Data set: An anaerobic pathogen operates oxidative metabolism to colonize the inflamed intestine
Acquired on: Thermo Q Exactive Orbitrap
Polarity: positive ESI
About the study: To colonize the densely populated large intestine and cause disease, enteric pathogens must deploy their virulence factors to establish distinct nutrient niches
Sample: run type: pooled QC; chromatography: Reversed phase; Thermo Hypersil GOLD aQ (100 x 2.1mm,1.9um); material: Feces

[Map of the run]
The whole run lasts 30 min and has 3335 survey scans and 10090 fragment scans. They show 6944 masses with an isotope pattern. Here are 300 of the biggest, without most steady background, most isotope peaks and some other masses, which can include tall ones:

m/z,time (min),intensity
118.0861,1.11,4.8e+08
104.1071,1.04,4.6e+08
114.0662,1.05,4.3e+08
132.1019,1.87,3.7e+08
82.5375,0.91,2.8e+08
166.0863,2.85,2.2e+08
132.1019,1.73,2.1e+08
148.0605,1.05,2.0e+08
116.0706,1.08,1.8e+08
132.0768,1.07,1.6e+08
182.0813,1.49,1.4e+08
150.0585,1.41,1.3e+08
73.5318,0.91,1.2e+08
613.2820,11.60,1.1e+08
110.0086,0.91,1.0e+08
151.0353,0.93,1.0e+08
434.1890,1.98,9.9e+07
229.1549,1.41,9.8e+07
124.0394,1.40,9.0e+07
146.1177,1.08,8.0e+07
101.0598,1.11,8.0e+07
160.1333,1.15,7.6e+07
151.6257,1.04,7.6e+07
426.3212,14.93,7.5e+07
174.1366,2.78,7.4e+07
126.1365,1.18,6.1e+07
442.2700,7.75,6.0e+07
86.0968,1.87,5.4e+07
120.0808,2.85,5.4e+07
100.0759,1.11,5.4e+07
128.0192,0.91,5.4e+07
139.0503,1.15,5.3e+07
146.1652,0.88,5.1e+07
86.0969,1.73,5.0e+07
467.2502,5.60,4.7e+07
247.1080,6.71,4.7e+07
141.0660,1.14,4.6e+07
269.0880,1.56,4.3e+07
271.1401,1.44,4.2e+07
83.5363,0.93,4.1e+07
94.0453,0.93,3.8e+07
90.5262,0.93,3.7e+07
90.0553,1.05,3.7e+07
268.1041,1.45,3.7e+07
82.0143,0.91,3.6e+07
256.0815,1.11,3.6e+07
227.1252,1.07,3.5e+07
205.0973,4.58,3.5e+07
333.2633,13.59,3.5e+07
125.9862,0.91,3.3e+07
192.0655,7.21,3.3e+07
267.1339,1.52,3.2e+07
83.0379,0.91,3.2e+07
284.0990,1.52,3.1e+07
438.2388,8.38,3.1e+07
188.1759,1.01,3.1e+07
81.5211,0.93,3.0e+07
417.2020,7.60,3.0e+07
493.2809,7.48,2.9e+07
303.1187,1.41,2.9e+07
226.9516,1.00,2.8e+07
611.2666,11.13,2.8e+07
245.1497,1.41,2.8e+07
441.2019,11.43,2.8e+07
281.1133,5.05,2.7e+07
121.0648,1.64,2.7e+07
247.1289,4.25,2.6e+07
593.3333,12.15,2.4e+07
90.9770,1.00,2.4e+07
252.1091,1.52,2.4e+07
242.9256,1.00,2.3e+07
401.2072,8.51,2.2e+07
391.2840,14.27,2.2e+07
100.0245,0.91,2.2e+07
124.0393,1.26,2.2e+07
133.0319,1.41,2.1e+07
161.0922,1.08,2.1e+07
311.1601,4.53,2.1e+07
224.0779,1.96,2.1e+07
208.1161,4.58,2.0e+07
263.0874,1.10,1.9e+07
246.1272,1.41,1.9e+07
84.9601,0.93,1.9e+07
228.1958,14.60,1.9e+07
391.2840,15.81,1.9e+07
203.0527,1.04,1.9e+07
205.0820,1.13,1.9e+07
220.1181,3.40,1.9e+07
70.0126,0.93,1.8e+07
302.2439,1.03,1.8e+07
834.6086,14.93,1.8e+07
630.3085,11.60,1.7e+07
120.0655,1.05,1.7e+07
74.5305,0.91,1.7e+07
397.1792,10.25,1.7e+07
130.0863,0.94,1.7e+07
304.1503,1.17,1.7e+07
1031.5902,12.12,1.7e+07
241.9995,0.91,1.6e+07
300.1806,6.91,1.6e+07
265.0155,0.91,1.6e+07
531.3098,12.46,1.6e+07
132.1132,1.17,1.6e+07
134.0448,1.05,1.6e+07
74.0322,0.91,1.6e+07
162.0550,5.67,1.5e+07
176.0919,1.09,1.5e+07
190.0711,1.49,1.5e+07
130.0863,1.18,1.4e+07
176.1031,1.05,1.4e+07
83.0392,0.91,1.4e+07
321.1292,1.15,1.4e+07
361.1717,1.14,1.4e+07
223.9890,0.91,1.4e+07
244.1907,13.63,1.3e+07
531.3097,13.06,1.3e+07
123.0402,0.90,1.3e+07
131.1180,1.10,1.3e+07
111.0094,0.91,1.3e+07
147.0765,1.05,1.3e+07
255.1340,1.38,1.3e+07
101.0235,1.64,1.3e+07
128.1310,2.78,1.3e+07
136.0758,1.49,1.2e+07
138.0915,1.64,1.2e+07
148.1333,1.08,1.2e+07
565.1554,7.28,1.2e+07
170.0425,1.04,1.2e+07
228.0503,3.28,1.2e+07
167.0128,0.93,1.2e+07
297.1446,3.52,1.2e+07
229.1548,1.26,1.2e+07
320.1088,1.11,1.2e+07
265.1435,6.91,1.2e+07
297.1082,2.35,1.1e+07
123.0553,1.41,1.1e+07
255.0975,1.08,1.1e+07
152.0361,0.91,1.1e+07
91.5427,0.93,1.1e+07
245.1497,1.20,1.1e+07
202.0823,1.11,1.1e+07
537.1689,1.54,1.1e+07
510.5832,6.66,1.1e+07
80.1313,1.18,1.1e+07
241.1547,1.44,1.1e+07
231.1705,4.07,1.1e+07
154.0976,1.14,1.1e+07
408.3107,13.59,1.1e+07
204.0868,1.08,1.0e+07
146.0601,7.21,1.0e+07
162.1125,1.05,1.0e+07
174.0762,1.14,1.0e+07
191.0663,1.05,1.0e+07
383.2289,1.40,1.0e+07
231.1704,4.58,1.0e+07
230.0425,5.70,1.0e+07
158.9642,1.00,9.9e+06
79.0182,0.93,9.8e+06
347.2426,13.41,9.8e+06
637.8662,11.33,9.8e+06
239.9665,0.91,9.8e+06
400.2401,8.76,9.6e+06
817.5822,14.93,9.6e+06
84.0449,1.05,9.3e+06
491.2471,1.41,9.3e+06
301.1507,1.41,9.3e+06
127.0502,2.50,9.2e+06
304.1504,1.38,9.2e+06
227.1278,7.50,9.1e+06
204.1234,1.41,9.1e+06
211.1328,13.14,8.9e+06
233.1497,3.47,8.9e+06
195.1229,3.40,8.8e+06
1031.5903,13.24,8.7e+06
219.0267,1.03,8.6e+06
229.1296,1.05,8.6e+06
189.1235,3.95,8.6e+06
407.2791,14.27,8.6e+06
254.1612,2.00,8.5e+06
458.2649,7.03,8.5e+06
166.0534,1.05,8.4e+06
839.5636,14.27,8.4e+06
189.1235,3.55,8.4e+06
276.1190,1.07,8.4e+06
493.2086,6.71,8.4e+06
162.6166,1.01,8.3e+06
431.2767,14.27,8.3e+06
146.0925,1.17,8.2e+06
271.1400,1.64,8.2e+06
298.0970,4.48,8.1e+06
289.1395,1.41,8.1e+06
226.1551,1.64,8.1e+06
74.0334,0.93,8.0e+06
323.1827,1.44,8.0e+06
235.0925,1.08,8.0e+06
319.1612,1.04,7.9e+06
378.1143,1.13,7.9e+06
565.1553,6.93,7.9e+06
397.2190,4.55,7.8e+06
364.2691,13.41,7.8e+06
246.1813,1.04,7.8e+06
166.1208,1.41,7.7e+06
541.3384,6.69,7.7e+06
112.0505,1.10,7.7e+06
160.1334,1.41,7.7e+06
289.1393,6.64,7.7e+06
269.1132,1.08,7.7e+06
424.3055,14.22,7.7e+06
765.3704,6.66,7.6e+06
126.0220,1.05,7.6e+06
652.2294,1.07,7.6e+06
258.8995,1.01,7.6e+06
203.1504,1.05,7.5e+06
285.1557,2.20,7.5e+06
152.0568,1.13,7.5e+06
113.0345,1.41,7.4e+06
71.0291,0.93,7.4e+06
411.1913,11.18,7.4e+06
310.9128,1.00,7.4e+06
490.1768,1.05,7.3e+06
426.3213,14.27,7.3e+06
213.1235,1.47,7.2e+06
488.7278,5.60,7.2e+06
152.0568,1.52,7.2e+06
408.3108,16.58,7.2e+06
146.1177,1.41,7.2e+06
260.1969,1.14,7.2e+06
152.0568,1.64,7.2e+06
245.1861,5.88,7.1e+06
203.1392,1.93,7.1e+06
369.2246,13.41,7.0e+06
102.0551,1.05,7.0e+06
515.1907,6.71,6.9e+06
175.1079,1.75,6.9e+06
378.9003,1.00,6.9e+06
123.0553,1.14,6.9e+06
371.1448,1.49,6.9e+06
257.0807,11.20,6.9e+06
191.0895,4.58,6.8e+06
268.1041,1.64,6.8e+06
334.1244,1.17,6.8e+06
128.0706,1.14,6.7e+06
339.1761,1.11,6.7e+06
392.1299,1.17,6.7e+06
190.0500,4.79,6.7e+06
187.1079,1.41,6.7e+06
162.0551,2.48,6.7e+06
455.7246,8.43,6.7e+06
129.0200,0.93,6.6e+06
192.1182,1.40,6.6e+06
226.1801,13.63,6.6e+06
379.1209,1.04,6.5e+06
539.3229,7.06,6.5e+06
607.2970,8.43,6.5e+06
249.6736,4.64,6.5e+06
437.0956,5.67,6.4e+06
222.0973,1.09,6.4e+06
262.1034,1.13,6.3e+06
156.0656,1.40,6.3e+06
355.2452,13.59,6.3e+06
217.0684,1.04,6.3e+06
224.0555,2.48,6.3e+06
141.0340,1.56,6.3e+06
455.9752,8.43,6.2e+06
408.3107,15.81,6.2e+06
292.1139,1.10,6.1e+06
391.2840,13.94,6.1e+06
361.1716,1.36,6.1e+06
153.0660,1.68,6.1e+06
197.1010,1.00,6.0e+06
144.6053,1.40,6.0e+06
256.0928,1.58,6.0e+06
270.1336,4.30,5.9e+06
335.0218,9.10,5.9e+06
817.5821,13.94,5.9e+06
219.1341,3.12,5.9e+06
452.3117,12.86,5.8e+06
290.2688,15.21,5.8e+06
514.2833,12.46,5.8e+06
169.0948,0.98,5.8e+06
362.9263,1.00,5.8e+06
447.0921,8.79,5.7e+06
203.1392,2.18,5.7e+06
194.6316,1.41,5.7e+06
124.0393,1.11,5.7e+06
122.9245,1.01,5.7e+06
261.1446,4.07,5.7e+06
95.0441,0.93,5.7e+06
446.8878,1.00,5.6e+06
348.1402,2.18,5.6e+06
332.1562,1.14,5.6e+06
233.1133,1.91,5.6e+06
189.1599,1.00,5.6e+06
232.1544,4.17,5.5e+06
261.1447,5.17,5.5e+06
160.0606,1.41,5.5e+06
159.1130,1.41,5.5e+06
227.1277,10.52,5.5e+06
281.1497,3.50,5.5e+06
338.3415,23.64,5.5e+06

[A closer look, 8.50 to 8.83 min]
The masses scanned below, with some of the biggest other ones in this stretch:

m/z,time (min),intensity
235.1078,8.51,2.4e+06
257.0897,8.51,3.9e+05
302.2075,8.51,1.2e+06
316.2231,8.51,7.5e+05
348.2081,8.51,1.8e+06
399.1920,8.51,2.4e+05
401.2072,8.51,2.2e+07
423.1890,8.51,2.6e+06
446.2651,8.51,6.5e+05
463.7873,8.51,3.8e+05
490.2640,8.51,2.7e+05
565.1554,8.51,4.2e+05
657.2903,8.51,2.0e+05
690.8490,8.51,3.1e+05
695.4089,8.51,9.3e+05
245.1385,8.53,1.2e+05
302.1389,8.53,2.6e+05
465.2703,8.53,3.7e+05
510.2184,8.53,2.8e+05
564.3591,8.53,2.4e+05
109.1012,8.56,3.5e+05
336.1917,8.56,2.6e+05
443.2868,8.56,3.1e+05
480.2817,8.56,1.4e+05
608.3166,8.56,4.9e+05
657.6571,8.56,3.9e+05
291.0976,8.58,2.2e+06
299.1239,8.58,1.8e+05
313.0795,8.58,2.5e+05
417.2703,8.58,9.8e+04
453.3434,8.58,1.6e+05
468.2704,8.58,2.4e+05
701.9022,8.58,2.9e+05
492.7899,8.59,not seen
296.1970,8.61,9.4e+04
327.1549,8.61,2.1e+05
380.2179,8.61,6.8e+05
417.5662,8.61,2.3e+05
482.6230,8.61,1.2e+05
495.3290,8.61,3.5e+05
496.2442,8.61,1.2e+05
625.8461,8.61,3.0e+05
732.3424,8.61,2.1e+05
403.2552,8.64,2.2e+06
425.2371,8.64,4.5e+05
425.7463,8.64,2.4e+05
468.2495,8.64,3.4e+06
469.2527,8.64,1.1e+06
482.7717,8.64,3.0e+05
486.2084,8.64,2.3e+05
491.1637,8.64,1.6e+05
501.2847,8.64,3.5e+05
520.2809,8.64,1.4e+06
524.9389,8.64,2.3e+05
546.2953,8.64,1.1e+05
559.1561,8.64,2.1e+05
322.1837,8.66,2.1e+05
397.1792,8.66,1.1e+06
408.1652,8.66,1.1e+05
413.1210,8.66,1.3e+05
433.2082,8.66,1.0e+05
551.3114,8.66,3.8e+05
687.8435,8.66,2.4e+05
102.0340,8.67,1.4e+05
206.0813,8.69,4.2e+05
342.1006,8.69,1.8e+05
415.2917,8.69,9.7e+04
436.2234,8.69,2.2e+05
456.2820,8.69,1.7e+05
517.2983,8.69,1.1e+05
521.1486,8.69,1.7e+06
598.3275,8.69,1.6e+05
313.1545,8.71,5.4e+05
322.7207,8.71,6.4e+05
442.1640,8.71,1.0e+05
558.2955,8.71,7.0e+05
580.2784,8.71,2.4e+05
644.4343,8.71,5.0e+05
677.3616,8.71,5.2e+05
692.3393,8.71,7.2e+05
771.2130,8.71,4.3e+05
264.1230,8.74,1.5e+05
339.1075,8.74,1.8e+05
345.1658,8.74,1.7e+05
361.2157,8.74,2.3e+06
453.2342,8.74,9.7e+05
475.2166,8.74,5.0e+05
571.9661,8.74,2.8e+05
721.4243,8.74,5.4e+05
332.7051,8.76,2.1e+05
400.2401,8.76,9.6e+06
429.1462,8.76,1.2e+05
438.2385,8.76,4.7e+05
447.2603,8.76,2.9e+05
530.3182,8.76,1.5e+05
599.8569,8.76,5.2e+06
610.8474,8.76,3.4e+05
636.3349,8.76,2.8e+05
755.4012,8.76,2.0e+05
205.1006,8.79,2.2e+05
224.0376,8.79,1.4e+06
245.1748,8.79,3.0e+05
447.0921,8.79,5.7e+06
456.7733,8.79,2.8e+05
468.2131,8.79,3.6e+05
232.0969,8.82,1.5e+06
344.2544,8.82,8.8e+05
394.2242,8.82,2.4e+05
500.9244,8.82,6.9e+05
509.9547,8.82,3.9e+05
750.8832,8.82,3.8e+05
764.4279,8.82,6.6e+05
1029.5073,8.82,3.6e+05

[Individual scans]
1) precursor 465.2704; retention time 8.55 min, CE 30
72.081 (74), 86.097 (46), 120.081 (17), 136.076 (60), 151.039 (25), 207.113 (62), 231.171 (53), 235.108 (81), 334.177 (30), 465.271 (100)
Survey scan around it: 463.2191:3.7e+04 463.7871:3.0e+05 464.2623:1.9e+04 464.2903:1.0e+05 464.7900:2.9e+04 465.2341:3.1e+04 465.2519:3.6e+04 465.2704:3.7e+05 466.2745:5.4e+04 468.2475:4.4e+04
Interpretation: Likely formula C23H36N4O6 ([M+H]+, ion C23H37N4O6+). Estimated probability 0.96.
Peak assignments: 72.081 C4H10N+; 86.097 C5H12N+; 120.081 C8H10N+; 136.076 C8H10NO+; 151.039 C8H7O3+; 207.113 C11H15N2O2+; 231.171 C11H23N2O3+; 235.108 C12H15N2O3+; 334.177 C17H24N3O4+; 465.271 C23H37N4O6+ (precursor)

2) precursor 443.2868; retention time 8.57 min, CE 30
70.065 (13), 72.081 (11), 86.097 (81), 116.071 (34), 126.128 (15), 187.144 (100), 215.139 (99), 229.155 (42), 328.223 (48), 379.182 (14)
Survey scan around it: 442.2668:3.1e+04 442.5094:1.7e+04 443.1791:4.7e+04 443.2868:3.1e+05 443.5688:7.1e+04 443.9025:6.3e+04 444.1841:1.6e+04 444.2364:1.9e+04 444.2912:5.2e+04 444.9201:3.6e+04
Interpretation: Likely formula C21H38N4O6 ([M+H]+, ion C21H39N4O6+). Estimated probability 0.98.
Ranked candidates for C21H38N4O6 [M+H]+: CCC(C)C(NC(=O)C(N)C(C)O)C(=O)NC(C(=O)N1CCCC1C(=O)O)C(C)CC (in silico), p=7%; CCC(C)C(NC(=O)C(N)C(C)O)C(=O)NC(CC(C)C)C(=O)N1CCCC1C(=O)O (in silico), p=4%; other, p=89%
Peak assignments: 70.065 C4H8N+; 72.081 C4H10N+; 86.097 C5H12N+; 116.071 C5H10NO2+; 126.128 C8H16N+; 187.144 C9H19N2O2+; 215.139 C10H19N2O3+; 229.155 C11H21N2O3+; 328.223 C16H30N3O4+

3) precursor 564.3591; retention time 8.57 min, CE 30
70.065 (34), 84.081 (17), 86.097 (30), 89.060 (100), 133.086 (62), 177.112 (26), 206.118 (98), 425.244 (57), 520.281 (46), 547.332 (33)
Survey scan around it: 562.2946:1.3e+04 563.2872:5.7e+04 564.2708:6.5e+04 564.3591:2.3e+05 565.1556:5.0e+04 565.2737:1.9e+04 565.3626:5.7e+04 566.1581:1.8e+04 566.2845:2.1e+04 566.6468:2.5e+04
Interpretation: Tentative composition C24H54NO13+. Estimated probability 0.77. Class: Organooxygen compounds.
Peak assignments: 89.060 C4H9O2+; 133.086 C6H13O3+; 177.112 C8H17O4+; 206.118 C12H16NO2+; 547.332 C24H51O13+ (NH3 lost)

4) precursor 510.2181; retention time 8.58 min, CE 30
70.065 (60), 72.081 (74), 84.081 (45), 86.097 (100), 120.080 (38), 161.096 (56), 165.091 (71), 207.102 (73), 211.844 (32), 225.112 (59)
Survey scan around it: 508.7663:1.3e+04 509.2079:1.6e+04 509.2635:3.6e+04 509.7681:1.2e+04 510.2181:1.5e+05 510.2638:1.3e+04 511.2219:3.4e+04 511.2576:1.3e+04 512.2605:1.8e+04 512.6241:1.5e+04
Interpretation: Composition C21H36NO13+; not identified further. Estimated probability 0.97.
Peak assignments: 161.096 C11H13O+; 165.091 C10H13O2+; 207.102 C12H15O3+; 225.112 C12H17O4+

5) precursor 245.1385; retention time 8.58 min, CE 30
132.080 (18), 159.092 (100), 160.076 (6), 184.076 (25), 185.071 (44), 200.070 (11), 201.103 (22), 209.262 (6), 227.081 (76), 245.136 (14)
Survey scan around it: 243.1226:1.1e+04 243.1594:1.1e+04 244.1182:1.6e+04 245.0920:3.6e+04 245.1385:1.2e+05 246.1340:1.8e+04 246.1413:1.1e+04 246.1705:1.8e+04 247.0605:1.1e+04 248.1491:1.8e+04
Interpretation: Composition C12H21O5+; not identified further. Another ion of the same compound would help confirm this. Much of the strong signal is not assigned to this ion.

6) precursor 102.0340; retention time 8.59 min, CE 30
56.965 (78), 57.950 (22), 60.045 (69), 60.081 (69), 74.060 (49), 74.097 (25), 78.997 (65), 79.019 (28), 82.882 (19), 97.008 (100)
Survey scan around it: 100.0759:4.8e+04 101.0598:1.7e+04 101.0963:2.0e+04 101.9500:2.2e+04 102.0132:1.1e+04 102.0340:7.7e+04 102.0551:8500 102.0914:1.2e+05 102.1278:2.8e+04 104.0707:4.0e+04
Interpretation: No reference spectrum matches. Formula: undetermined. The spectrum may be mixed.

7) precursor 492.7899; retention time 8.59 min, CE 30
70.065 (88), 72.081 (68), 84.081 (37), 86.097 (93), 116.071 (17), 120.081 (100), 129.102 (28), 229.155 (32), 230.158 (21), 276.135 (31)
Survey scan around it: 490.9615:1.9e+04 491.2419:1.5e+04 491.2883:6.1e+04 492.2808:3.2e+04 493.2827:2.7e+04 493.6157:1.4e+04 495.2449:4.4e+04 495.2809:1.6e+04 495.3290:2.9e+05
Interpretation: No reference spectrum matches. Formula: undetermined. Low-mass fragments fit 129.102 C6H13N2O+, 120.081 C8H10N+, 116.071 C5H10NO2+, 86.097 C5H12N+, 84.081 C5H10N+, 72.081 C4H10N+, 70.065 C4H8N+.

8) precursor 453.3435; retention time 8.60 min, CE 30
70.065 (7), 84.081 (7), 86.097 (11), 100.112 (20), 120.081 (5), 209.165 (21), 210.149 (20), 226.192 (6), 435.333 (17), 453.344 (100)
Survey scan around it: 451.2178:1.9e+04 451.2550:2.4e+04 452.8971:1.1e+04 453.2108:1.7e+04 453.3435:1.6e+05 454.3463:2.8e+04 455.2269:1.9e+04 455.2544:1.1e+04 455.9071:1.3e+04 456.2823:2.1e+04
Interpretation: Composition C24H45N4O4+; not identified further. Estimated probability 1.00. Class: Lactams.
Peak assignments: 70.065 C4H8N+; 84.081 C5H10N+; 86.097 C5H12N+; 100.112 C6H14N+; 120.081 C8H10N+; 209.165 C12H21N2O+; 210.149 C12H20NO2+; 226.192 C12H24N3O+; 435.333 C24H43N4O3+ (H2O lost); 453.344 C24H45N4O4+ (precursor)

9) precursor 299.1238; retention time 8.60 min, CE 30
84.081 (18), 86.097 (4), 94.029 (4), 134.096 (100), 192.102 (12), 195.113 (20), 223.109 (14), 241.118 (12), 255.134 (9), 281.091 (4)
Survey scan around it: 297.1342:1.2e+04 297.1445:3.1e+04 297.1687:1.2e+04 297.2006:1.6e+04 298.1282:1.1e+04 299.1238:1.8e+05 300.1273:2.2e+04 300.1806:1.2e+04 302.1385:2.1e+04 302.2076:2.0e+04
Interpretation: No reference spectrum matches. Candidate ion formulas, none certain: C13H19N2O6+, score 0.71. Top candidate: [M+H]+ of C13H18N2O6. Assuming C13H19N2O6+: fragment formulas: 255.134 C12H19N2O4+, 241.118 C11H17N2O4+, 223.109 C11H15N2O3+, 195.113 C10H15N2O2+, 192.102 C11H14NO2+, 134.096 C9H12N+, 86.097 C5H12N+, 84.081 C5H10N+.

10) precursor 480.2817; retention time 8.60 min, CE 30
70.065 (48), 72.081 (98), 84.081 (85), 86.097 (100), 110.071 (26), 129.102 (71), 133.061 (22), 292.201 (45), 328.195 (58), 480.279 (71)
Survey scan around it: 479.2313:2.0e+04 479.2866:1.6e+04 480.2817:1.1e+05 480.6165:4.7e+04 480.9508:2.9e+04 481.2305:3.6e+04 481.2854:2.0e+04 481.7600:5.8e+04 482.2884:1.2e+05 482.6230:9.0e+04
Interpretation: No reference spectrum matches. Formula: undetermined. Low-mass fragments fit 129.102 C6H13N2O+, 110.071 C5H8N3+, 86.097 C5H12N+, 84.081 C5H10N+, 72.081 C4H10N+, 70.065 C4H8N+.

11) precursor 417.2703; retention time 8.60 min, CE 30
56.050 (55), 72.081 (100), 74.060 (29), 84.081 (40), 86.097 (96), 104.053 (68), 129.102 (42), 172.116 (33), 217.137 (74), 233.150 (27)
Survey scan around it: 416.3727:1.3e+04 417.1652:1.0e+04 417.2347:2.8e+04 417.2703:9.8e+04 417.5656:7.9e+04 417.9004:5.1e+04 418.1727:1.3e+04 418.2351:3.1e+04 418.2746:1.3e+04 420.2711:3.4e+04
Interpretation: Tentative composition C19H37N4O6+. This spectrum alone may not be enough to confirm it. Estimated probability 0.54. The spectrum may be mixed.
Peak assignments: 56.050 C3H6N+; 72.081 C4H10N+; 74.060 C3H8NO+; 84.081 C5H10N+; 86.097 C5H12N+; 129.102 C6H13N2O+; 233.150 C10H21N2O4+

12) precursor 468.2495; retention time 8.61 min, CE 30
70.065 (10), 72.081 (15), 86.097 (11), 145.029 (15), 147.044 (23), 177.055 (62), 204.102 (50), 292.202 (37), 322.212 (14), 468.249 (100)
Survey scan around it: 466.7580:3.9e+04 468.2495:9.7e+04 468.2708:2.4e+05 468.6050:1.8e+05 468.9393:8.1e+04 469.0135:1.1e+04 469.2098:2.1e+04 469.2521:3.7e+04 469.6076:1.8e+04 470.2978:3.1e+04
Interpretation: Tentatively COc1cc(C=CC(=O)N(CCCCN)CCCNC(=O)C=Cc2ccc(O)cc2)ccc1O or a related isomer (C26H33N3O5, [M+H]+). Estimated probability 0.52. The spectrum may be mixed.
Ranked candidates for C26H33N3O5 [M+H]+: COc1cc(C=CC(=O)N(CCCCN)CCCNC(=O)C=Cc2ccc(O)cc2)ccc1O, p=24%; COc1cc(C=CC(=O)NCCCCNCCCNC(=O)C=Cc2ccc(O)cc2)ccc1O, p=8%; COc1cc(C=CC(=O)NCCCCN(CCCN)C(=O)C=Cc2ccc(O)cc2)ccc1O, p=3%; other, p=65%
Peak assignments: 70.065 C4H8N+; 72.081 C4H10N+; 86.097 C5H12N+; 145.029 C9H5O2+; 147.044 C9H7O2+; 177.055 C10H9O3+; 204.102 C12H14NO2+; 292.202 C16H26N3O2+; 322.212 C17H28N3O3+; 468.249 C26H34N3O5+ (precursor)

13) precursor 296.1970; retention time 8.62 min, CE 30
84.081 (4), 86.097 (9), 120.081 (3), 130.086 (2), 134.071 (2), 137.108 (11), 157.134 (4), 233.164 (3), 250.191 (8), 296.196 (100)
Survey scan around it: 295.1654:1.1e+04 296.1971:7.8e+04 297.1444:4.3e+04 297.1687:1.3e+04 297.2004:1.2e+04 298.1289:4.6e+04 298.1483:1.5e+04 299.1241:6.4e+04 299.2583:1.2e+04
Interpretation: Composition C15H26N3O3+; not identified further. Estimated probability 0.99. Class: Carboxylic acids and derivatives.
Peak assignments: 84.081 C5H10N+; 86.097 C5H12N+; 120.081 C8H10N+; 130.086 C6H12NO2+; 134.071 C7H8N3+; 137.108 C8H13N2+; 157.134 C8H17N2O+; 250.191 C14H24N3O+ (CH2O2 lost); 296.196 C15H26N3O3+ (precursor)

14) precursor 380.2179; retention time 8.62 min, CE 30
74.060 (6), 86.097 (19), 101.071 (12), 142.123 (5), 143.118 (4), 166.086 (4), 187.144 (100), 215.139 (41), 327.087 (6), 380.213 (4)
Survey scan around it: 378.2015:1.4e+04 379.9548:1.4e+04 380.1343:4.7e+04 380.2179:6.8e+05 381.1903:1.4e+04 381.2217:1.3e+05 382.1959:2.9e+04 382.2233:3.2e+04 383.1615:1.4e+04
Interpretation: Likely formula C19H29N3O5 ([M+H]+, ion C19H30N3O5+). Estimated probability 0.99.
Ranked candidates for C19H29N3O5 [M+H]+: Thr-Ile-Phe, CCC(C)C(NC(=O)C(N)C(C)O)C(=O)NC(Cc1ccccc1)C(=O)O, p=44%; Thr-Leu-Phe, CC(C)CC(NC(=O)C(N)C(C)O)C(=O)NC(Cc1ccccc1)C(=O)O, p=7%; other, p=49%
Peak assignments: 74.060 C3H8NO+; 86.097 C5H12N+; 101.071 C4H9N2O+; 142.123 C8H16NO+; 166.086 C9H12NO2+; 187.144 C9H19N2O2+; 215.139 C10H19N2O3+

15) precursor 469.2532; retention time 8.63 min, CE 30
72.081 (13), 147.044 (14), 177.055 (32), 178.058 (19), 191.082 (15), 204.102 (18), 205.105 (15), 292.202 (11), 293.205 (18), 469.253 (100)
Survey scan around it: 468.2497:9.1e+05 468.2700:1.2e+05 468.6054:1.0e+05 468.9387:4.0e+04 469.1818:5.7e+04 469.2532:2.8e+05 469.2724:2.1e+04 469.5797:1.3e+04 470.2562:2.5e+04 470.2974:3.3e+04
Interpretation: Tentatively COc1cc(C=CC(=O)N(CCCCN)CCCNC(=O)C=Cc2ccc(O)cc2)ccc1O or a related isomer (C26H33N3O5, [M+H]+). What was isolated is the M+1 isotope of that ion. Estimated probability 0.52.

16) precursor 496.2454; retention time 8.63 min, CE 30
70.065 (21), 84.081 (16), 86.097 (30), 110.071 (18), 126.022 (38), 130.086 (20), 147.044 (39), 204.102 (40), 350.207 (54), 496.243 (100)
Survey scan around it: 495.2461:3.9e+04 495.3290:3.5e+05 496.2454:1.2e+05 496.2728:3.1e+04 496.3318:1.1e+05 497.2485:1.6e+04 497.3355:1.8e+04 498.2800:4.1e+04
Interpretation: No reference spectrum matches. Candidate ion formulas, none certain: C22H39N3NaO6S+, score 0.11. Low-mass fragments fit 130.086 C6H12NO2+, 110.071 C5H8N3+, 86.097 C5H12N+, 84.081 C5H10N+, 70.065 C4H8N+. The spectrum may be mixed.

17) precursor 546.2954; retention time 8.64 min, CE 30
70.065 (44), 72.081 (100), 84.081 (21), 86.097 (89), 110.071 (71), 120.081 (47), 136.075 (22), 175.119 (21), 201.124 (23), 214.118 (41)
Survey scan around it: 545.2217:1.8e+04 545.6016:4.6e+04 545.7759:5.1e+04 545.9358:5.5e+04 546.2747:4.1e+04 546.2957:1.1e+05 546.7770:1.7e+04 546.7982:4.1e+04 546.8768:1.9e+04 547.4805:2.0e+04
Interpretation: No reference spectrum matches. Formula: undetermined. Low-mass fragments fit 136.075 C8H10NO+, 120.081 C8H10N+, 110.071 C5H8N3+, 86.097 C5H12N+, 84.081 C5H10N+, 72.081 C4H10N+, 70.065 C4H8N+. The spectrum may be mixed.

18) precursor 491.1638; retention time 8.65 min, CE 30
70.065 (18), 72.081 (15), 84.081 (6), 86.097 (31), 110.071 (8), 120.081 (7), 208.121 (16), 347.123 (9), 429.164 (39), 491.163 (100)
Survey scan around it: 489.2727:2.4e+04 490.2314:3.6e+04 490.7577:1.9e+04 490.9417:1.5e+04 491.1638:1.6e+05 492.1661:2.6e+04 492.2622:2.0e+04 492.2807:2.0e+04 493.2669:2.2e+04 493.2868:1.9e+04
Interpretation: Tentative composition C21H28N2NaO10+. Another ion of the same compound would help confirm this. Estimated probability 0.77.
Peak assignments: 70.065 C4H8N+; 72.081 C4H10N+; 84.081 C5H10N+; 86.097 C5H12N+; 120.081 C8H10N+; 208.121 C11H16N2O2+•; 347.123 C15H20N2NaO6+; 429.164 C20H26N2NaO7+ (CH2O3 lost); 491.163 C21H28N2NaO10+ (precursor)

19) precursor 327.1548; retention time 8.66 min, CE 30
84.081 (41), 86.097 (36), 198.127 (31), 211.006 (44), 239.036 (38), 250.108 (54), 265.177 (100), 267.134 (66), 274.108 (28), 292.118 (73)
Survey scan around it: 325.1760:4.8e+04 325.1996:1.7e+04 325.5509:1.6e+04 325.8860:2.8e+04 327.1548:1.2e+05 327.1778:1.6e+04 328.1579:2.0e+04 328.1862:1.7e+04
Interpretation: Tentative composition C15H23N2O6+. Estimated probability 0.51.
Peak assignments: 84.081 C5H10N+; 86.097 C5H12N+; 198.127 C14H16N+; 250.108 C13H16NO4+ (C2H7NO2 lost); 267.134 C13H19N2O4+ (C2H4O2 lost); 274.108 C15H16NO4+ (2 H2O + NH3 lost); 292.118 C15H18NO5+ (H2O + NH3 lost)

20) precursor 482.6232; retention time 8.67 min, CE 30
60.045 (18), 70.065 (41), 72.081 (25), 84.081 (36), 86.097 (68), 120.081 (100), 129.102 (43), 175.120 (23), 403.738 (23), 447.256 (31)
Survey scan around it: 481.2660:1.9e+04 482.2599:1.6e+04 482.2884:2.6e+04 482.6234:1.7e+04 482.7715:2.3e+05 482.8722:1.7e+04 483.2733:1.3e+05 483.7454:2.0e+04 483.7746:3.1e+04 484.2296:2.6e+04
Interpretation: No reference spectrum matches. Formula: undetermined. Low-mass fragments fit 129.102 C6H13N2O+, 120.081 C8H10N+, 86.097 C5H12N+, 84.081 C5H10N+, 72.081 C4H10N+, 70.065 C4H8N+, 60.045 C2H6NO+. The spectrum may be mixed.

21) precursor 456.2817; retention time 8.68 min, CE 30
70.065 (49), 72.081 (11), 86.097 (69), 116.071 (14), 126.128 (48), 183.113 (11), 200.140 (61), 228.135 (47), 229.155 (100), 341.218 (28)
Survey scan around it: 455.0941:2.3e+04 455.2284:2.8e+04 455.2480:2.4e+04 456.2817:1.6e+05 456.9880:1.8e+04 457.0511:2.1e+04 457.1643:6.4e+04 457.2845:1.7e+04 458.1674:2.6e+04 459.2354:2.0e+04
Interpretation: Likely formula C21H37N5O6 ([M+H]+, ion C21H38N5O6+). Estimated probability 0.95. Class: Polypeptides.
Peak assignments: 70.065 C4H8N+; 72.081 C4H10N+; 86.097 C5H12N+; 116.071 C5H10NO2+; 126.128 C8H16N+; 183.113 C9H15N2O2+; 200.140 C9H18N3O2+; 228.135 C10H18N3O3+; 229.155 C11H21N2O3+; 341.218 C16H29N4O4+

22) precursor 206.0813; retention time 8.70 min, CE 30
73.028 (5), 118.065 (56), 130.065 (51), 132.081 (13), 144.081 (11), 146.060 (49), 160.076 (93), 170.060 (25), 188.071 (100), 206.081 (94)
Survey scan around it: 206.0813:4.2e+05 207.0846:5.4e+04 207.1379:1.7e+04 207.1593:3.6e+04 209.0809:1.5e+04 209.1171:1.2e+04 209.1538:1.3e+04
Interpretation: Indolelactic acid, C11H11NO3, [M+H]+, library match (level 2). SMILES O=C(O)C(O)Cc1c[nH]c2ccccc12. Compound class: Indoles and derivatives.
Peak assignments: 118.065 C8H8N+ (C3H4O3 lost); 130.065 C9H8N+ indolylmethyl (quinolinium); 132.081 C9H10N+ (C2H2O3 lost); 144.081 C10H10N+ (CH2O3 lost); 146.060 C9H8NO+ (C2H4O2 lost); 160.076 C10H10NO+ (CH2O2 lost); 170.060 C11H8NO+ (2 H2O lost); 188.071 C11H10NO2+ (H2O lost); 206.081 C11H12NO3+ (precursor)

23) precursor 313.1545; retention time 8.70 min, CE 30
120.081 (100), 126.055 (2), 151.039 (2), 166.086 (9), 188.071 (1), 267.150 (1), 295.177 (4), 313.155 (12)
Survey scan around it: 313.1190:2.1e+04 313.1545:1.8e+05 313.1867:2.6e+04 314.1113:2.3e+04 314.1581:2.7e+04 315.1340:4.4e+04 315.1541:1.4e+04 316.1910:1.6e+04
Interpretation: [M+H]+ of C18H20N2O3: Phe-Phe, NC(Cc1ccccc1)C(=O)NC(Cc1ccccc1)C(=O)O, or an isomer much like it. Estimated probability 0.95.
Peak assignments: 120.081 C8H10N+; 166.086 C9H12NO2+; 313.155 C18H21N2O3+ (precursor)

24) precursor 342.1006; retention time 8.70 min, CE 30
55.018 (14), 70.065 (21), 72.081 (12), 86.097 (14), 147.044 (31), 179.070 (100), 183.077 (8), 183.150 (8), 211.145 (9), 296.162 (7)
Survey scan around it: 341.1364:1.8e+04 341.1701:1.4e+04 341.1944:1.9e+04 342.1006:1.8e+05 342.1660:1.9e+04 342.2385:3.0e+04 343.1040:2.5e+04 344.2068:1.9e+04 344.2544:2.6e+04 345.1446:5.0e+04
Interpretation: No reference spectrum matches. Candidate ion formulas, none certain: C15H20NO6S+, score 0.33. Low-mass fragments fit 86.097 C5H12N+, 72.081 C4H10N+, 70.065 C4H8N+, 55.018 C3H3O+.

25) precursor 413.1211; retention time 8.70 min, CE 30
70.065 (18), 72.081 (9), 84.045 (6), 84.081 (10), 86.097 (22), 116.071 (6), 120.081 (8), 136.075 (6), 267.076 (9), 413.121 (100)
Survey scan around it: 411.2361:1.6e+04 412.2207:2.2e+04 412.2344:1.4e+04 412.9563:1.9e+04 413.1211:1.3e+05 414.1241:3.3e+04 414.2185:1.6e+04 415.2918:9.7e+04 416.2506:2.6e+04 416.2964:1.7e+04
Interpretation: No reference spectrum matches. Formula: undetermined. Low-mass fragments fit 136.075 C8H10NO+, 120.081 C8H10N+, 116.071 C5H10NO2+, 86.097 C5H12N+, 84.081 C5H10N+, 84.045 C4H6NO+, 72.081 C4H10N+, 70.065 C4H8N+.

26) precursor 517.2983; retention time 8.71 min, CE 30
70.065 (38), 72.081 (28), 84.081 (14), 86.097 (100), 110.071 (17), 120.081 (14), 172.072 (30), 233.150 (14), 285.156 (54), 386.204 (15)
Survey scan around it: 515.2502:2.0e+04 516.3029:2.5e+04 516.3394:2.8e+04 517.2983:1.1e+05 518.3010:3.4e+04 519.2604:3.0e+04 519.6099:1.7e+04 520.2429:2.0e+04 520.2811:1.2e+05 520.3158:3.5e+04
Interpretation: Likely formula C22H40N6O8 ([M+H]+, ion C22H41N6O8+). Estimated probability 0.97.
Peak assignments: 70.065 C4H8N+; 72.081 C4H10N+; 84.081 C5H10N+; 86.097 C5H12N+; 110.071 C5H8N3+; 120.081 C8H10N+; 172.072 C6H10N3O3+; 233.150 C10H21N2O4+; 285.156 C12H21N4O4+; 386.204 C16H28N5O6+

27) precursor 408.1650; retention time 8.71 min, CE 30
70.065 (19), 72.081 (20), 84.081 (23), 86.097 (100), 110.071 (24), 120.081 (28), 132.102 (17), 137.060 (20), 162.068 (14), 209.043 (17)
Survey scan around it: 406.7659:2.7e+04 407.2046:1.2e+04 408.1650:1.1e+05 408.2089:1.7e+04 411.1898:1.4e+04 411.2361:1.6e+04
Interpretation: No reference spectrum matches. Formula: undetermined. Low-mass fragments fit 132.102 C6H14NO2+, 120.081 C8H10N+, 110.071 C5H8N3+, 86.097 C5H12N+, 84.081 C5H10N+, 72.081 C4H10N+, 70.065 C4H8N+.

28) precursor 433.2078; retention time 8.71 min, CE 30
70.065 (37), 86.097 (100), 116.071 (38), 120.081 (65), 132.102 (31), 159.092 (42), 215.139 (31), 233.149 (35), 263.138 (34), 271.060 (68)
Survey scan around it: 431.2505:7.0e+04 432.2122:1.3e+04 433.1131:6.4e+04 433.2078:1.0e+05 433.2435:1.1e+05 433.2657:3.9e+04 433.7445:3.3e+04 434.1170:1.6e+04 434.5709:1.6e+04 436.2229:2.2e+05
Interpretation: Tentative composition C21H29N4O6+. Estimated probability 0.55. The spectrum may be mixed.
Peak assignments: 70.065 C4H8N+; 86.097 C5H12N+; 116.071 C5H10NO2+; 120.081 C8H10N+; 132.102 C6H14NO2+; 159.092 C10H11N2+; 215.139 C10H19N2O3+; 233.149 C10H21N2O4+; 263.138 C14H19N2O3+; 271.060 C15H11O5+

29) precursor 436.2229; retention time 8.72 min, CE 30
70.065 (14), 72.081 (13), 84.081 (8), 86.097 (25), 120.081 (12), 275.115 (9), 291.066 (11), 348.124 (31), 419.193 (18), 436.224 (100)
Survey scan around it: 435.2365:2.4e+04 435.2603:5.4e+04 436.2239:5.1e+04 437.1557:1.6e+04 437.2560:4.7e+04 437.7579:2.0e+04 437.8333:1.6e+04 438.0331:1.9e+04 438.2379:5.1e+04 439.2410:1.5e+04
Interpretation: Likely formula C25H29N3O4 ([M+H]+, ion C25H30N3O4+). A better scan would help confirm this. Estimated probability 0.83.
Ranked candidates for C25H29N3O4 [M+H]+: Cadabicine, O=C1C=Cc2ccc(O)c(c2)Oc2ccc(cc2)C=CC(=O)NCCCNCCCCN1, p=17%; O=C1C=Cc2ccc(cc2)Oc2cc(ccc2O)C=CC(=O)NCCCNCCCCN1 (in silico), p=5%; other, p=78%
Peak assignments: 70.065 C4H8N+; 72.081 C4H10N+; 84.081 C5H10N+; 86.097 C5H12N+; 120.081 C8H10N+; 275.115 C15H17NO4+•; 291.066 C18H11O4+; 348.124 C21H18NO4+ (C4H12N2 lost); 436.224 C25H30N3O4+ (precursor)

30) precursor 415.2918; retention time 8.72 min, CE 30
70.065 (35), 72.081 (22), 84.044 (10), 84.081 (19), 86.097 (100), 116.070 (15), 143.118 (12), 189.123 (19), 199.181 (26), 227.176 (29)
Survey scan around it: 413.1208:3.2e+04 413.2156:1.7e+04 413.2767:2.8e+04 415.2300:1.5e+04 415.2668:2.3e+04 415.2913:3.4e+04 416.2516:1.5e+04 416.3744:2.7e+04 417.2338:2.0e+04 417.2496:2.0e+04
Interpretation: Likely formula C20H38N4O5 ([M+H]+, ion C20H39N4O5+). Estimated probability 0.94.
Peak assignments: 70.065 C4H8N+; 72.081 C4H10N+; 84.044 C4H6NO+; 84.081 C5H10N+; 86.097 C5H12N+; 116.070 C5H10NO2+; 143.118 C7H15N2O+; 189.123 C8H17N2O3+; 199.181 C11H23N2O+; 227.176 C12H23N2O2+

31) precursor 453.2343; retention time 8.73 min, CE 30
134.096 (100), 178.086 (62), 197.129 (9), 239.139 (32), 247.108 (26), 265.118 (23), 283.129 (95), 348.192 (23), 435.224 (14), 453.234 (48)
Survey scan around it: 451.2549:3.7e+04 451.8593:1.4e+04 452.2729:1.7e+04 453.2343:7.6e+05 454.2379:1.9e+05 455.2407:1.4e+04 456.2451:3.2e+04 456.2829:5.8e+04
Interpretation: Tentative composition C21H33N4O7+. Estimated probability 0.63.
Peak assignments: 134.096 C9H12N+; 178.086 C10H12NO2+; 197.129 C10H17N2O2+; 239.139 C12H19N2O3+; 247.108 C13H15N2O3+; 265.118 C13H17N2O4+; 283.129 C13H19N2O5+; 348.192 C18H26N3O4+; 435.224 C21H31N4O6+ (H2O lost); 453.234 C21H33N4O7+ (precursor)

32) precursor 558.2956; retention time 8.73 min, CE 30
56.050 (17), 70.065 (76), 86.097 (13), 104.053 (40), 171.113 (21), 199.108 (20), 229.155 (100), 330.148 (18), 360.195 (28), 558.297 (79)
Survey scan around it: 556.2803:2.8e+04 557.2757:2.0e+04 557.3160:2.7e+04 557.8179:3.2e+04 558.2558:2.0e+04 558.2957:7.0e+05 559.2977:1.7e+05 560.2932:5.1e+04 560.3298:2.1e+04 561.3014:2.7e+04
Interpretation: Likely formula C25H43N5O7S ([M+H]+, ion C25H44N5O7S+). Estimated probability 0.98. Class: Polypeptides.
Ranked candidates for C25H43N5O7S [M+H]+: CCC(C)C(NC(=O)C1CCCN1C(=O)C(CCSC)NC(=O)C1CCCN1C(=O)C(N)C(C)O)C(=O)O (in silico), p=18%; other, p=82%
Peak assignments: 56.050 C3H6N+; 70.065 C4H8N+; 86.097 C5H12N+; 104.053 C4H10NS+; 171.113 C8H15N2O2+; 199.108 C9H15N2O3+; 229.155 C11H21N2O3+; 330.148 C14H24N3O4S+; 360.195 C16H30N3O4S+; 558.297 C25H44N5O7S+ (precursor)

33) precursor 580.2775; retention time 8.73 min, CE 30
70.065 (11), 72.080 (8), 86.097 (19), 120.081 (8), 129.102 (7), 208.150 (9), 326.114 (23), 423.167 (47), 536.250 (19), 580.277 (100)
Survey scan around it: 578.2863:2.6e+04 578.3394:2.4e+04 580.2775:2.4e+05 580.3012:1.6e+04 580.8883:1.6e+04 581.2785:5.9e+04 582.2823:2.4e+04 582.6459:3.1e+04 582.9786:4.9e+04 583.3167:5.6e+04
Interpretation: Elutes with scan 32, and the two masses fit one molecule, C25H43N5O7S, as [M+H]+ there and [M+Na]+ here. So this ion is probably C25H43N5NaO7S+.
Peak assignments: 70.065 C4H8N+; 72.080 C4H10N+; 86.097 C5H12N+; 120.081 C8H10N+; 129.102 C6H13N2O+; 326.114 C12H21N3NaO4S+; 423.167 C17H28N4NaO5S+; 536.250 C23H39N5NaO6S+ (C2H4O lost); 580.277 C25H43N5NaO7S+ (precursor)

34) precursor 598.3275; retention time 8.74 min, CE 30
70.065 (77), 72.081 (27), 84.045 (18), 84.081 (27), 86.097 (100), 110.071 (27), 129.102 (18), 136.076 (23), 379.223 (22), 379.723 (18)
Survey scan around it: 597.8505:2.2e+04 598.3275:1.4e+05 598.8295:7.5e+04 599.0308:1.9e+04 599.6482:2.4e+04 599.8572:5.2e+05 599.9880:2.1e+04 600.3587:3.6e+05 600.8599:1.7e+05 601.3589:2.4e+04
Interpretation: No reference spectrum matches. Candidate ion formulas, none certain: C36H44N3O5+, score 0.37. Low-mass fragments fit 136.076 C8H10NO+, 129.102 C6H13N2O+, 110.071 C5H8N3+, 86.097 C5H12N+, 84.081 C5H10N+, 84.045 C4H6NO+, 72.081 C4H10N+, 70.065 C4H8N+.

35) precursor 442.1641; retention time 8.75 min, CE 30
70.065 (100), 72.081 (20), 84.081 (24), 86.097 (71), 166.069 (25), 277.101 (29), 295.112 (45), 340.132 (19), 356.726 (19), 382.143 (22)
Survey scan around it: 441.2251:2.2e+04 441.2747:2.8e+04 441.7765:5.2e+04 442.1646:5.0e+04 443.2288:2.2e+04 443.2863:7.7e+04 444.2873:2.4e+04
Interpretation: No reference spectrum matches. Candidate ion formulas, none certain: C19H28N3O7S+, score 0.48. Low-mass fragments fit 86.097 C5H12N+, 84.081 C5H10N+, 72.081 C4H10N+, 70.065 C4H8N+. The spectrum may be mixed.

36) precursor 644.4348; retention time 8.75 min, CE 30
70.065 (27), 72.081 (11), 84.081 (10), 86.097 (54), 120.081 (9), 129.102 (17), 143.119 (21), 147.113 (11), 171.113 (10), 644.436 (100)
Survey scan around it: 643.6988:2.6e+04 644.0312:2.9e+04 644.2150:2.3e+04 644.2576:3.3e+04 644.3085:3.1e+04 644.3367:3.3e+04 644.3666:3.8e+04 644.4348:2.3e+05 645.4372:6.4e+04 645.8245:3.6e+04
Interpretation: Likely formula C30H57N7O8 ([M+H]+, ion C30H58N7O8+). Estimated probability 0.95. Class: Carboxylic acids and derivatives.
Peak assignments: 70.065 C4H8N+; 72.081 C4H10N+; 84.081 C5H10N+; 86.097 C5H12N+; 120.081 C8H10N+; 129.102 C6H13N2O+; 143.119 C7H15N2O+; 147.113 C6H15N2O2+; 171.113 C8H15N2O2+; 644.436 C30H58N7O8+ (precursor)

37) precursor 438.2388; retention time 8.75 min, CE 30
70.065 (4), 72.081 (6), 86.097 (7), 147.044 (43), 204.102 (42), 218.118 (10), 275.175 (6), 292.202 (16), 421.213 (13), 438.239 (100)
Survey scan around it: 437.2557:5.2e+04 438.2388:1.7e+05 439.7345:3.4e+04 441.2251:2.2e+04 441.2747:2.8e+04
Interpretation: Composition C25H32N3O4+; not identified further. Estimated probability 1.00.
Peak assignments: 70.065 C4H8N+; 72.081 C4H10N+; 86.097 C5H12N+; 147.044 C9H7O2+; 204.102 C12H14NO2+; 218.118 C13H16NO2+; 275.175 C16H23N2O2+; 292.202 C16H26N3O2+; 421.213 C25H29N2O4+ (NH3 lost); 438.239 C25H32N3O4+ (precursor)

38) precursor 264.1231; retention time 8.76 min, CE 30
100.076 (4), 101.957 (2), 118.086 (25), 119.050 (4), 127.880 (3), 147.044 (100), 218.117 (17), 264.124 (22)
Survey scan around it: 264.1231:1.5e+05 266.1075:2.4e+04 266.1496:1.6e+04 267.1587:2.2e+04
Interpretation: Likely formula C14H17NO4 ([M+H]+, ion C14H18NO4+). Estimated probability 0.73.
Ranked candidates for C14H17NO4 [M+H]+: CN(CCCC(=O)O)C(=O)C=Cc1ccc(O)cc1, p=24%; other, p=76%
Peak assignments: 100.076 C5H10NO+; 118.086 C5H12NO2+; 147.044 C9H7O2+; 218.117 C13H16NO2+ (CH2O2 lost); 264.124 C14H18NO4+ (precursor)

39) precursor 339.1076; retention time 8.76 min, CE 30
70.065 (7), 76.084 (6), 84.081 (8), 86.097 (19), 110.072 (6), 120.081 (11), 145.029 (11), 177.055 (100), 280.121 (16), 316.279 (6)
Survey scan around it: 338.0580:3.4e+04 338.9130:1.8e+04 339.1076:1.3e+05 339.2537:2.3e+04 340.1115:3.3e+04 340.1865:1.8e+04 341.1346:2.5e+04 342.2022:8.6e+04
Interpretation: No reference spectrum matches. Formula: undetermined. Neutral losses: C6H10O5 to 177.055. Low-mass fragments fit 120.081 C8H10N+, 110.072 C5H8N3+, 86.097 C5H12N+, 84.081 C5H10N+, 70.065 C4H8N+.

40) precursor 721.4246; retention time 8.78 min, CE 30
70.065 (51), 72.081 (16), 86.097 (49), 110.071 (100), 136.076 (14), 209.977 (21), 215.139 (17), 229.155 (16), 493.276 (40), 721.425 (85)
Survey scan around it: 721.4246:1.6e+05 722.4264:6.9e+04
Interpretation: Likely formula C34H56N8O9 ([M+H]+, ion C34H57N8O9+). Estimated probability 0.90.
Peak assignments: 70.065 C4H8N+; 72.081 C4H10N+; 86.097 C5H12N+; 110.071 C5H8N3+; 136.076 C8H10NO+; 215.139 C10H19N2O3+; 229.155 C11H21N2O3+; 493.276 C23H37N6O6+; 721.425 C34H57N8O9+ (precursor)

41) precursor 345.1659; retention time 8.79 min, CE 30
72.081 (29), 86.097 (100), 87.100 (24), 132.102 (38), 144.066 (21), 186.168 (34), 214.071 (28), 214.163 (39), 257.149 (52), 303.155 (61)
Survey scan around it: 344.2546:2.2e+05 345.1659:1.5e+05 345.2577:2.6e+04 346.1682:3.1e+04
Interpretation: Likely formula C15H24N2O7 ([M+H]+, ion C15H25N2O7+). Estimated probability 0.94. Class: Carboxylic acids and derivatives.
Peak assignments: 72.081 C4H10N+; 86.097 C5H12N+; 132.102 C6H14NO2+; 144.066 C6H10NO3+; 214.071 C9H12NO5+; 257.149 C12H21N2O4+ (C3H4O3 lost); 303.155 C13H23N2O6+ (C2H2O lost)

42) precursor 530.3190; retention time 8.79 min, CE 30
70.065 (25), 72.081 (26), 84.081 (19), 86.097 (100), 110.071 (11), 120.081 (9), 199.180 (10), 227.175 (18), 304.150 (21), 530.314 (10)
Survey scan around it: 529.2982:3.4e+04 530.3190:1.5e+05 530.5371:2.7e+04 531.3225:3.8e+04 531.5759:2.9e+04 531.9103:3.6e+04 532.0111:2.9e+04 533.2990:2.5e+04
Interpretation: Likely formula C24H43N5O8 ([M+H]+, ion C24H44N5O8+). Estimated probability 0.96.
Peak assignments: 70.065 C4H8N+; 72.081 C4H10N+; 84.081 C5H10N+; 86.097 C5H12N+; 110.071 C5H8N3+; 120.081 C8H10N+; 199.180 C11H23N2O+; 227.175 C12H23N2O2+; 304.150 C12H22N3O6+; 530.314 C24H44N5O8+ (precursor)

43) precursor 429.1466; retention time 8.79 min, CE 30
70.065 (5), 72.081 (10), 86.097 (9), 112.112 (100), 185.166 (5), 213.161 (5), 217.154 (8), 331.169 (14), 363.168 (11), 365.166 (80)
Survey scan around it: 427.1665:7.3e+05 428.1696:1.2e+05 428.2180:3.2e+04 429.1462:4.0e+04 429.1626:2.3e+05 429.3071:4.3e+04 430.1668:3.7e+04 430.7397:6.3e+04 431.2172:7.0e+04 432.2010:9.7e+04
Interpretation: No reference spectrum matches. Formula: undetermined. Low-mass fragments fit 112.112 C7H14N+, 86.097 C5H12N+, 72.081 C4H10N+. The spectrum may be mixed.

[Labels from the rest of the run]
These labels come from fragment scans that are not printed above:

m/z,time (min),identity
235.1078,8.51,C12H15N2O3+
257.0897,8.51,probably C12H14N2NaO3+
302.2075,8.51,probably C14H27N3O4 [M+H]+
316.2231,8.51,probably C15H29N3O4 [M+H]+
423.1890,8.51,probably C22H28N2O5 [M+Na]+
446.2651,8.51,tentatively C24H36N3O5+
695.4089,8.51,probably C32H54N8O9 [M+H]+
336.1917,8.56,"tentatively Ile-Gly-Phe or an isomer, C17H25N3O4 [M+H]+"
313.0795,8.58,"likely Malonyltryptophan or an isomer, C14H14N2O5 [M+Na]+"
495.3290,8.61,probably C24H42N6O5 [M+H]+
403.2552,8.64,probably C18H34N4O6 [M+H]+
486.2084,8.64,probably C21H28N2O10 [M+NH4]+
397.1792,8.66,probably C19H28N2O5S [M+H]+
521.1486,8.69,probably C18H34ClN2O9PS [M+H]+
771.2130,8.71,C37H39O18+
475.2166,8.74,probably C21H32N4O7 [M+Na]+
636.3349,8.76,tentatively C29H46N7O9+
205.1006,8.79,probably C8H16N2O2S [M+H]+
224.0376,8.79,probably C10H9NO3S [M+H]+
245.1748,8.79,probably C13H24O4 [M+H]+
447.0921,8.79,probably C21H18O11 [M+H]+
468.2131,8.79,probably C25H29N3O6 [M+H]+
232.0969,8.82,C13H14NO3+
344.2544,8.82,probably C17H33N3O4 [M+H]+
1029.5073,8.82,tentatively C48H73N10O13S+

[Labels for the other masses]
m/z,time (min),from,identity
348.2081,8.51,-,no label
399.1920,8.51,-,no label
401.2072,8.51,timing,probably [M+H]+ of the molecule that gives 423.1890 (C22H28N2O5)
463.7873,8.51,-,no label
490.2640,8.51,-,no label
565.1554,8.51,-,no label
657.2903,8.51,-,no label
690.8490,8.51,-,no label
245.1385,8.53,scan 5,probably C12H21O5+ (the spectrum may be mixed)
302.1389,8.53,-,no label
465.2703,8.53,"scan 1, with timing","probably C23H36N4O6 [M+H]+, though it may just be [M+Na]+ of the molecule that gives 443.2868 (C21H38N4O6)"
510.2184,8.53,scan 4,C21H36NO13+
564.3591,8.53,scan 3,tentatively C24H54NO13+
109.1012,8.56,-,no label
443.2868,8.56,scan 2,probably C21H38N4O6 [M+H]+
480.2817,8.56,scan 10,no label
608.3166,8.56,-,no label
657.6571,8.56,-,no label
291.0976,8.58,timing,probably [M+H]+ of the molecule that gives 313.0795 (likely Malonyltryptophan or an isomer)
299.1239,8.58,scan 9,no label
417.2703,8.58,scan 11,tentatively C19H37N4O6+ (the spectrum may be mixed)
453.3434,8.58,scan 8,C24H45N4O4+
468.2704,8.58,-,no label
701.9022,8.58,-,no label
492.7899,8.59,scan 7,no label
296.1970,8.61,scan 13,C15H26N3O3+
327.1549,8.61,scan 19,tentatively C15H23N2O6+
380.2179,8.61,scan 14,probably C19H29N3O5 [M+H]+
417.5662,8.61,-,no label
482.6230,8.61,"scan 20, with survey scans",probably an isotope peak of 482.2887
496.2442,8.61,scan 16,no label
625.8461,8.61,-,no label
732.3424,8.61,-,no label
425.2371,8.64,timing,probably [M+Na]+ of the molecule that gives 403.2552 (C18H34N4O6)
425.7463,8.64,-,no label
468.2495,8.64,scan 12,"tentatively COc1cc(C=CC(=O)N(CCCCN)CCCNC(=O)C=Cc2ccc(O)cc2)ccc1O or an isomer, C26H33N3O5 [M+H]+ (the spectrum may be mixed)"
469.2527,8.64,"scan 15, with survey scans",probably an isotope peak of 468.2495
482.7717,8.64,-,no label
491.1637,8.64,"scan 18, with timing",probably [M+Na]+ of the molecule that gives 486.2084 (C21H28N2O10)
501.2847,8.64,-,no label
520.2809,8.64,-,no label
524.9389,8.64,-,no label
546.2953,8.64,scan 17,no label
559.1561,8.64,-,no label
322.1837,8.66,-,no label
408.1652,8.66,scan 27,no label
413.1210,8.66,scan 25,no label
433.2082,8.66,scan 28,tentatively C21H29N4O6+ (the spectrum may be mixed)
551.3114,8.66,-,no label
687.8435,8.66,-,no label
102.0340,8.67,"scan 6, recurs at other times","no label (perhaps background, or a peak's tail)"
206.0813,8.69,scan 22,"putatively Indolelactic acid, C11H11NO3 [M+H]+"
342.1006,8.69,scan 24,no label
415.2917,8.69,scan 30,probably C20H38N4O5 [M+H]+
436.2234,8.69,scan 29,probably C25H29N3O4 [M+H]+
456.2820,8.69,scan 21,probably C21H37N5O6 [M+H]+
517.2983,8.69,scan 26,probably C22H40N6O8 [M+H]+
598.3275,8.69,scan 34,no label
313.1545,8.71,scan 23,"Phe-Phe or an isomer, C18H20N2O3 [M+H]+"
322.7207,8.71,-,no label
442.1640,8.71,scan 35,no label
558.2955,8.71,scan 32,probably C25H43N5O7S [M+H]+
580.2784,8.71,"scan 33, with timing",probably [M+Na]+ of the molecule that gives 558.2955 (C25H43N5O7S)
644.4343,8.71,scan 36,probably C30H57N7O8 [M+H]+
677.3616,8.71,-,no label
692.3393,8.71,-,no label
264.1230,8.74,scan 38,probably C14H17NO4 [M+H]+
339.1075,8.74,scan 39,no label
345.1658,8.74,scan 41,probably C15H24N2O7 [M+H]+
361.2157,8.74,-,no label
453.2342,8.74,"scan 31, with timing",probably [M+H]+ of the molecule that gives 475.2166 (C21H32N4O7)
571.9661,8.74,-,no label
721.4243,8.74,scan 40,probably C34H56N8O9 [M+H]+
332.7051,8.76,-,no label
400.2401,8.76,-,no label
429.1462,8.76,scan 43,no label
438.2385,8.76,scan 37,C25H32N3O4+
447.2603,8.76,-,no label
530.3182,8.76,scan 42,probably C24H43N5O8 [M+H]+
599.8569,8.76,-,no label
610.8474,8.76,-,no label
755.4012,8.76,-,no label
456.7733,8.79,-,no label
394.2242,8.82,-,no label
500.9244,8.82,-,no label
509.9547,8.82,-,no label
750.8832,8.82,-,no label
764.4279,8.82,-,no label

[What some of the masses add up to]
- At 8.51 min, 2 masses probably come from one molecule, C22H28N2O5: 423.1890 [M+Na]+ and 401.2072 [M+H]+.
- At 8.58 min, 2 masses probably come from one molecule, likely Malonyltryptophan or an isomer (C14H14N2O5): 313.0795 [M+Na]+ and 291.0976 [M+H]+.
- At 8.64 min, 2 masses probably come from one molecule, C18H34N4O6: 403.2552 [M+H]+ and 425.2371 [M+Na]+.
- At 8.64 min, 2 masses probably come from one molecule, C21H28N2O10: 486.2084 [M+NH4]+ and 491.1637 [M+Na]+.
- At 8.71 min, 2 masses probably come from one molecule, C25H43N5O7S: 558.2955 [M+H]+ and 580.2784 [M+Na]+.
- At 8.74 min, 2 masses probably come from one molecule, C21H32N4O7: 475.2166 [M+Na]+ and 453.2342 [M+H]+.